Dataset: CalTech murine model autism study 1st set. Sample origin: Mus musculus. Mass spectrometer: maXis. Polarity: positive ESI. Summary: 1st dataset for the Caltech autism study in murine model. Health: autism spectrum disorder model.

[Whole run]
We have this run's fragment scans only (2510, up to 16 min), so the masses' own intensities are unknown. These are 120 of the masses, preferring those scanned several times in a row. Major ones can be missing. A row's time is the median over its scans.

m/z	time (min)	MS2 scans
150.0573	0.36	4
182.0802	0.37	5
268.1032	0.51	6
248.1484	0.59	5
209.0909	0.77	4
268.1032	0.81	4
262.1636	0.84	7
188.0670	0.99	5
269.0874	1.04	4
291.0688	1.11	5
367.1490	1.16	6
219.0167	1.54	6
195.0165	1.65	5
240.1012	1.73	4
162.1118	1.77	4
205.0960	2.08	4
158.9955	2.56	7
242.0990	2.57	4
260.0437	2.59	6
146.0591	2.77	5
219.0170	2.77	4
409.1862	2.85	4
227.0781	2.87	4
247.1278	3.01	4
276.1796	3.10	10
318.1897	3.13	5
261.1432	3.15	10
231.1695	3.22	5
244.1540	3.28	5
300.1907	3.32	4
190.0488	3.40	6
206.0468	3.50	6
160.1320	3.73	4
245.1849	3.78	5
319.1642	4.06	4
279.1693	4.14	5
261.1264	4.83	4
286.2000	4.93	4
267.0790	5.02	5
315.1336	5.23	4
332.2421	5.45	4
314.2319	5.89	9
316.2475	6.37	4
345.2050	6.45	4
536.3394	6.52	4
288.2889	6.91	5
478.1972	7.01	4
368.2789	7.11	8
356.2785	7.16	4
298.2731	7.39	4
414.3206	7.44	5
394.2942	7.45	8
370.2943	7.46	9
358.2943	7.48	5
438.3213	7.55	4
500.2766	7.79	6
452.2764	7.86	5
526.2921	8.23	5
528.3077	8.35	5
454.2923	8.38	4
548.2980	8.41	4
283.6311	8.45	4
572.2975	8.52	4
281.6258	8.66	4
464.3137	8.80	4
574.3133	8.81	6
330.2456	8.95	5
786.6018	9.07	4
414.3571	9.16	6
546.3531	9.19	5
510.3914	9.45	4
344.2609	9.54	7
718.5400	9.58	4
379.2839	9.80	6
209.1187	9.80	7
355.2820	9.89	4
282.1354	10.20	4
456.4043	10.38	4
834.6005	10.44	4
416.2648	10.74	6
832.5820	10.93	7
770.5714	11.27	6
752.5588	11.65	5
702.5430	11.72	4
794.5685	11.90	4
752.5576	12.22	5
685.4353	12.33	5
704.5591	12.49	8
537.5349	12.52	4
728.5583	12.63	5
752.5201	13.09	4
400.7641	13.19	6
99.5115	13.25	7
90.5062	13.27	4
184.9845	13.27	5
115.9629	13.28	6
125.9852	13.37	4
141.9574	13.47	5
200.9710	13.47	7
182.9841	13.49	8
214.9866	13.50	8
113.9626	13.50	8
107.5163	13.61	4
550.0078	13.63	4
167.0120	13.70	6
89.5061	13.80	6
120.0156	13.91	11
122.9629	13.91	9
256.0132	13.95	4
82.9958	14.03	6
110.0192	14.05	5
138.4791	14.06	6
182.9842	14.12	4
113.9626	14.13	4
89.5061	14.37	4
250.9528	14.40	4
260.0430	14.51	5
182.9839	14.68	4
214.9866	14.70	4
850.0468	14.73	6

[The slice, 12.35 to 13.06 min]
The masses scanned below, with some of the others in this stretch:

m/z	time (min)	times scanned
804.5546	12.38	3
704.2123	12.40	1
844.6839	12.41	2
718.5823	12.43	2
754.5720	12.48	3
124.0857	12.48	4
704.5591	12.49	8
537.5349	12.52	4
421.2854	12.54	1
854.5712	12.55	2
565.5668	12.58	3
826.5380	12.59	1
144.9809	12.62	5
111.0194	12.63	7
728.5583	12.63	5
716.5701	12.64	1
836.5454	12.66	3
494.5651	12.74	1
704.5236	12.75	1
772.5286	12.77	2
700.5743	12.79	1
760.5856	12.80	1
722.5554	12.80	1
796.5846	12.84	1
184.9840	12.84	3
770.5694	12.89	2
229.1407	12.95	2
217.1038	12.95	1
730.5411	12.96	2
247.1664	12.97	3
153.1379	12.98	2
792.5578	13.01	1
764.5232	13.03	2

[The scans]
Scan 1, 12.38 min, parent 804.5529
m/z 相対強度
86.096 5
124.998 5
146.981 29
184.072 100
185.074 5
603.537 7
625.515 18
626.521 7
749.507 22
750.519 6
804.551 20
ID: Likely formula C46H78NO8P ([M+H]+, ion C46H79NO8P+). This scan alone may not settle the call.
Peak assignments:
  86.096 = C5H12N+
  124.998 = C2H6O4P+
  184.072 = C5H15NO4P+
  749.507 = C43H74O8P+
  750.519 = C46H73NO5P+
  804.551 = C46H79NO8P+ (precursor)

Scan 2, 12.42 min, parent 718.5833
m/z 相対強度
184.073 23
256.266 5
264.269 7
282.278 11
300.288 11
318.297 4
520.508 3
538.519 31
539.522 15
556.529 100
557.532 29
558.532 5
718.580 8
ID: Lipid HexCer 34:0;O3 (C40H79NO9, [M+H]+); chains and positions are not fixed.
Peak assignments:
  264.269 = C18H34N+
  282.278 = C18H36NO+
  300.288 = C18H38NO2+
  318.297 = C18H40NO3+
  538.519 = C34H68NO3+
  556.529 = C34H70NO4+
  718.580 = C40H80NO9+ (precursor)

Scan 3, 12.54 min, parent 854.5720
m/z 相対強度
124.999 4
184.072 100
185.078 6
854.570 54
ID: Lipid: PC 42:10 (C50H80NO8P, [M+H]+).
Peak assignments:
  124.999 = C2H6O4P+
  184.072 = C5H15NO4P+
  854.570 = C50H81NO8P+ (precursor)

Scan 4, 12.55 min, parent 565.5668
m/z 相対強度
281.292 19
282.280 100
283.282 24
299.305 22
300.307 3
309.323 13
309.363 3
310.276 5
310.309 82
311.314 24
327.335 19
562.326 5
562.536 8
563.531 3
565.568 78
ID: Likely formula C36H72N2O2 ([M+H]+, ion C36H73N2O2+).
Peak assignments:
  281.292 = C18H37N2+
  282.280 = C18H36NO+
  299.305 = C18H39N2O+
  309.323 = C20H41N2+
  310.309 = C20H40NO+
  327.335 = C20H43N2O+
  565.568 = C36H73N2O2+ (precursor)
Possible structures for C36H72N2O2 [M+H]+ (probability):
  N-[2-(hexadecanoylamino)ethyl]octadecanamide, CCCCCCCCCCCCCCCCCC(=O)NCCNC(=O)CCCCCCCCCCCCCCC: 52%
  not listed: 48%

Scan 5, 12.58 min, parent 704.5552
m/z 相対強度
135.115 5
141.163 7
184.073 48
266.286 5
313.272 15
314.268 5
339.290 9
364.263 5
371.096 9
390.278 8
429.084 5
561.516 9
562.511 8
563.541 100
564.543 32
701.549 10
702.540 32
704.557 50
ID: The ion is C39H79NO7P+.

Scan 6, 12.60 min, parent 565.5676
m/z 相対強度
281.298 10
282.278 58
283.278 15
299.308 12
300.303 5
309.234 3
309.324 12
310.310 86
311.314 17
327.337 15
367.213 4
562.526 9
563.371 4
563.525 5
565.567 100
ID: Likely formula C36H72N2O2 ([M+H]+, ion C36H73N2O2+).
Peak assignments:
  282.278 = C18H36NO+
  309.324 = C20H41N2+
  310.310 = C20H40NO+
  327.337 = C20H43N2O+
  565.567 = C36H73N2O2+ (precursor)
Possible structures for C36H72N2O2 [M+H]+ (probability):
  N-[2-(hexadecanoylamino)ethyl]octadecanamide, CCCCCCCCCCCCCCCCCC(=O)NCCNC(=O)CCCCCCCCCCCCCCC: 51%
  not listed: 49%

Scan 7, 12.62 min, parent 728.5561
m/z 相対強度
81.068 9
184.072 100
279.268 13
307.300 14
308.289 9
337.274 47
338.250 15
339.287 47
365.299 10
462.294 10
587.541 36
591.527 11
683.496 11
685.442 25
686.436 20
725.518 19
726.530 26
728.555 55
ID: Best ion formula, uncertain: C41H79NO7P+.
Peak assignments:
  184.072 = C5H15NO4P+
  279.268 = C19H35O+
  339.287 = C21H39O3+
  462.294 = C23H45NO6P+
  587.541 = C39H71O3+
  683.496 = C39H72O7P+
  728.555 = C41H79NO7P+ (precursor)

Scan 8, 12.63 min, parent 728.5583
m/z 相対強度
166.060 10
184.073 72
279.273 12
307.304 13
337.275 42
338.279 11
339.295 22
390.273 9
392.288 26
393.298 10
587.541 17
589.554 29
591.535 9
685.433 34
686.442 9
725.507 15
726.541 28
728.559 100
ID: Best ion formula, uncertain: C41H79NO7P+.
Peak assignments:
  184.073 = C5H15NO4P+
  390.273 = C20H41NO4P+
  392.288 = C20H43NO4P+
  393.298 = C24H41O4+
  587.541 = C39H71O3+
  589.554 = C39H73O3+
  591.535 = C38H71O4+
  728.559 = C41H79NO7P+ (precursor)

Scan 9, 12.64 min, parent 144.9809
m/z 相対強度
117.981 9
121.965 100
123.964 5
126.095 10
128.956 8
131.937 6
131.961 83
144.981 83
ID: Likely inorganic or metal-containing ion.

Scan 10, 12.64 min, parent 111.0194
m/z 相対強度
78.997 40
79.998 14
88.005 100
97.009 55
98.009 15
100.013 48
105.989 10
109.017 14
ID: Best ion formula, uncertain: C2H8O3P+. This scan alone may not settle the call. Some main peaks are unassigned, so the spectrum may be mixed.

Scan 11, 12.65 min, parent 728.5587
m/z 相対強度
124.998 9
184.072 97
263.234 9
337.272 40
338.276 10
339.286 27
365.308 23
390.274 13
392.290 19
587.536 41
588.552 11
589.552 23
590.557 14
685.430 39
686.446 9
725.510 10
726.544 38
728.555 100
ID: Best ion formula, uncertain: C41H79NO7P+.
Peak assignments:
  124.998 = C2H6O4P+
  184.072 = C5H15NO4P+
  263.234 = C18H31O+
  337.272 = C21H37O3+
  339.286 = C21H39O3+
  587.536 = C39H71O3+
  589.552 = C39H73O3+
  728.555 = C41H79NO7P+ (precursor)

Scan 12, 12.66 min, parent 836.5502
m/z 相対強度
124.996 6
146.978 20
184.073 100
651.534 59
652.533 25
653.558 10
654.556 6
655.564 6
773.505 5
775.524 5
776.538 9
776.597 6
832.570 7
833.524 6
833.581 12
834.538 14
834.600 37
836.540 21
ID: Likely formula C46H78NO10P ([M+H]+, ion C46H79NO10P+).

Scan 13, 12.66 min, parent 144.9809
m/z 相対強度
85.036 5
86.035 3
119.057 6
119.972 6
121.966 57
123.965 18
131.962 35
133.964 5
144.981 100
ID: Likely inorganic or metal-containing ion.

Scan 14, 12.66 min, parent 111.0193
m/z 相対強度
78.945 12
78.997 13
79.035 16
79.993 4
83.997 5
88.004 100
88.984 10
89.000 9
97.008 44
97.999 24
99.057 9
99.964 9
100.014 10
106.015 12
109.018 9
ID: Best ion formula, uncertain: C2H8O3P+. This scan alone may not settle the call. Some main peaks are unassigned, so the spectrum may be mixed.

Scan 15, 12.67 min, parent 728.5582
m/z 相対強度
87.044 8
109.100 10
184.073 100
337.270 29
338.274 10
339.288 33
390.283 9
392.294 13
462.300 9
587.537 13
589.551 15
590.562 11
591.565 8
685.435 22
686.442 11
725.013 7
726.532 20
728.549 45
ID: Best ion formula, uncertain: C41H79NO7P+. Likely class: Glycerophospholipids.
Peak assignments:
  87.044 = C4H7O2+
  109.100 = C8H13+
  184.073 = C5H15NO4P+
  337.270 = C21H37O3+
  339.288 = C21H39O3+
  392.294 = C27H38NO+
  587.537 = C39H71O3+
  589.551 = C39H73O3+
  591.565 = C39H75O3+
  728.549 = C41H79NO7P+ (precursor)

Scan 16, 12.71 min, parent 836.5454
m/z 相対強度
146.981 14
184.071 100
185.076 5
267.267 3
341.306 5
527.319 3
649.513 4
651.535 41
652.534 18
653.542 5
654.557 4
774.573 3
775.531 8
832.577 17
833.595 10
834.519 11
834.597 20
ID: Likely formula C46H78NO10P ([M+H]+, ion C46H79NO10P+).

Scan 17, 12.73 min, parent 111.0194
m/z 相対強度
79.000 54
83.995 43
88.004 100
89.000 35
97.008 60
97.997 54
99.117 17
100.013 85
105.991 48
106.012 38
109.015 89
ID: Best ion formula, uncertain: C2H8O3P+. This scan alone may not settle the call. Some main peaks are unassigned, so the spectrum may be mixed.

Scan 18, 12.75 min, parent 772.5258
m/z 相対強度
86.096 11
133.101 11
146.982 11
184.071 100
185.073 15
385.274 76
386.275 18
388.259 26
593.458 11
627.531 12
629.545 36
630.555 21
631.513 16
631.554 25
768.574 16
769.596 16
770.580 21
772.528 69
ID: Best ion formula, uncertain: C45H75NO7P+.
Peak assignments:
  86.096 = C5H12N+
  133.101 = C10H13+
  184.071 = C5H15NO4P+
  627.531 = C41H71O4+
  629.545 = C41H73O4+
  772.528 = C45H75NO7P+ (precursor)

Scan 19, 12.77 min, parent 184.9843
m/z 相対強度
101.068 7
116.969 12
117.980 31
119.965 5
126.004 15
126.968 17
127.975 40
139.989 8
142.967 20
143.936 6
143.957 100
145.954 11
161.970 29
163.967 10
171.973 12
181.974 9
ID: Likely inorganic or metal-containing ion.

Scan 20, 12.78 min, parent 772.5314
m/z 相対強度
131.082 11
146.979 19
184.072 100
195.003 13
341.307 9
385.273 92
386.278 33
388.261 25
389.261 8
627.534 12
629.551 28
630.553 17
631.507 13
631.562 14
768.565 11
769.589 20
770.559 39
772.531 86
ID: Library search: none. No confident formula. Mass differences fit C2H8NO4P to 631.507.

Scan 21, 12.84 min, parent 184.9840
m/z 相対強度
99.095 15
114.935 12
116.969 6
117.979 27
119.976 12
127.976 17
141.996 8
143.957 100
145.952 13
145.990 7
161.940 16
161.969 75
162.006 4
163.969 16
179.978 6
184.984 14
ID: Likely inorganic or metal-containing ion.

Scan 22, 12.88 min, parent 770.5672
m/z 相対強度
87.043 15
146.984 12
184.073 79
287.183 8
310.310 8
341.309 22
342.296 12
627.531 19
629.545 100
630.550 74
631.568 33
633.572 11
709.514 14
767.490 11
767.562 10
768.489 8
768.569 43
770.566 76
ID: The ion is C43H81NO8P+.
Peak assignments:
  87.043 = C4H7O2+
  146.984 = C4H4O4P+
  287.183 = C15H27O5+
  310.310 = C20H40NO+
  342.296 = C20H40NO3+
  627.531 = C41H71O4+
  629.545 = C41H73O4+
  630.550 = C37H77NO4P+
  709.514 = C41H74O7P+
  770.566 = C43H81NO8P+ (precursor)

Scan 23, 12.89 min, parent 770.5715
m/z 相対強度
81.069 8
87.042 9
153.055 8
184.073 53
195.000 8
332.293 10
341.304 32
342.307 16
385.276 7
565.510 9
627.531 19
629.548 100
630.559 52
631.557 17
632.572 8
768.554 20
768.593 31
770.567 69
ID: Best ion formula, uncertain: C43H81NO8P+.
Peak assignments:
  81.069 = C6H9+
  87.042 = C4H7O2+
  184.073 = C5H15NO4P+
  332.293 = C22H38NO+
  341.304 = C21H41O3+
  627.531 = C41H71O4+
  629.548 = C41H73O4+
  770.567 = C43H81NO8P+ (precursor)

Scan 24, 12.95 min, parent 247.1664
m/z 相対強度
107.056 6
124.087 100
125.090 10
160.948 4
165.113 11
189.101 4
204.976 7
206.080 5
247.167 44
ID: Best ion formula, uncertain: C12H19N6+. This scan alone may not settle the call.
Peak assignments:
  124.087 = C6H10N3+
  165.113 = C8H13N4+
  247.167 = C12H19N6+ (precursor)

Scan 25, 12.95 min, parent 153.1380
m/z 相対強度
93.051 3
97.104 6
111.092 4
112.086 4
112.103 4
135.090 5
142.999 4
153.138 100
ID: Best ion formula, uncertain: C9H17N2+.

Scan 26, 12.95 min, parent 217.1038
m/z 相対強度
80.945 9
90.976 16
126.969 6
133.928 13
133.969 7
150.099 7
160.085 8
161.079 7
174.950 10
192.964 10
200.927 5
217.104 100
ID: Likely inorganic or metal-containing ion. This scan alone may not settle the call.

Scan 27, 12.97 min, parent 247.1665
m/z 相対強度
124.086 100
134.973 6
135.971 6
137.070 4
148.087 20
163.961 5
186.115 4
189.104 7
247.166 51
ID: Best ion formula, uncertain: C12H19N6+.
Peak assignments:
  124.086 = C6H10N3+
  148.087 = C8H10N3+
  247.166 = C12H19N6+ (precursor)

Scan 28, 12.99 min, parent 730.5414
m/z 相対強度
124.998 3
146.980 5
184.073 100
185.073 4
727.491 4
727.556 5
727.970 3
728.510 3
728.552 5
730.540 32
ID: Likely formula C40H76NO8P ([M+H]+, ion C40H77NO8P+).
Peak assignments:
  184.073 = C5H15NO4P+
  730.540 = C40H77NO8P+ (precursor)

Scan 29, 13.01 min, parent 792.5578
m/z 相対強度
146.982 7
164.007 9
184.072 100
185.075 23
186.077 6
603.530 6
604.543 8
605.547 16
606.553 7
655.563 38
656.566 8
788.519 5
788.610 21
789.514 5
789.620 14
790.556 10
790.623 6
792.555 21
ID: Best ion formula, uncertain: C45H79NO8P+.
Peak assignments:
  184.072 = C5H15NO4P+
  603.530 = C39H71O4+
  605.547 = C39H73O4+
  655.563 = C43H75O4+
  792.555 = C45H79NO8P+ (precursor)

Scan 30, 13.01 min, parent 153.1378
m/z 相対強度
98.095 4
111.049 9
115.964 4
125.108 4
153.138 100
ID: Best ion formula, uncertain: C9H17N2+.

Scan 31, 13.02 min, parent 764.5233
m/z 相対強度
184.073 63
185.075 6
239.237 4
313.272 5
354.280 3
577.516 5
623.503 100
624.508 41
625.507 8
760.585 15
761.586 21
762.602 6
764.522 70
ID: The ion is C43H75NO8P+.
Peak assignments:
  184.073 = C5H15NO4P+
  239.237 = C16H31O+
  313.272 = C19H37O3+
  577.516 = C37H69O4+
  623.503 = C41H67O4+
  764.522 = C43H75NO8P+ (precursor)

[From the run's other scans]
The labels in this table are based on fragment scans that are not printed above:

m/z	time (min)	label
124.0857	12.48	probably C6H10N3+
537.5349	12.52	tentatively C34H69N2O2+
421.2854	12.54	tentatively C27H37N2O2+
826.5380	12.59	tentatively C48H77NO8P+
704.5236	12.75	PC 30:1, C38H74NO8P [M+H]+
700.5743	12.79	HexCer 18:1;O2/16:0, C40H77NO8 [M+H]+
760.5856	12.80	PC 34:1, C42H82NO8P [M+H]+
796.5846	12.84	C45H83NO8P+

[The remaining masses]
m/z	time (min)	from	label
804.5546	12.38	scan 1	probably C46H78NO8P [M+H]+
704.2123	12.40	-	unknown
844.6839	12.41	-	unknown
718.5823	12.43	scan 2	HexCer 34:0;O3, C40H79NO9 [M+H]+
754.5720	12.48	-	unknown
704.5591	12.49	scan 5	probably C39H79NO7P+
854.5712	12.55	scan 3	PC 42:10, C50H80NO8P [M+H]+
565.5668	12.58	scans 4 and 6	probably C36H72N2O2 [M+H]+
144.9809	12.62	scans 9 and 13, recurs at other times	probably an inorganic or metal-containing ion (perhaps background, or a peak's tail)
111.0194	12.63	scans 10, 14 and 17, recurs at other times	tentatively C2H8O3P+ (the spectrum may be mixed) (perhaps background, or a peak's tail)
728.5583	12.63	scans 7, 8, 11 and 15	tentatively C41H79NO7P+
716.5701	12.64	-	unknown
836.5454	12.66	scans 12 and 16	probably C46H78NO10P [M+H]+
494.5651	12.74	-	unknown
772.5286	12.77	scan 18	tentatively C45H75NO7P+
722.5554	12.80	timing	probably [M+Na]+ of the molecule that gives 700.5743 (HexCer 18:1;O2/16:0)
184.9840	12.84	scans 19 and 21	probably an inorganic or metal-containing ion
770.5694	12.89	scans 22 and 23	C43H81NO8P+
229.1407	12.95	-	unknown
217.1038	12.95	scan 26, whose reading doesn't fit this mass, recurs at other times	unknown (perhaps background, or a peak's tail)
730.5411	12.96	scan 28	probably C40H76NO8P [M+H]+
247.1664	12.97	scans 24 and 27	tentatively C12H19N6+
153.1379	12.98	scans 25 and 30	tentatively C9H17N2+
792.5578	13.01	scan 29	tentatively C45H79NO8P+
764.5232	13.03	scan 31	C43H75NO8P+

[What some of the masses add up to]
- At 12.79 min, 2 masses probably come from one molecule, HexCer 18:1;O2/16:0 (C40H77NO8): 700.5743 [M+H]+ and 722.5554 [M+Na]+.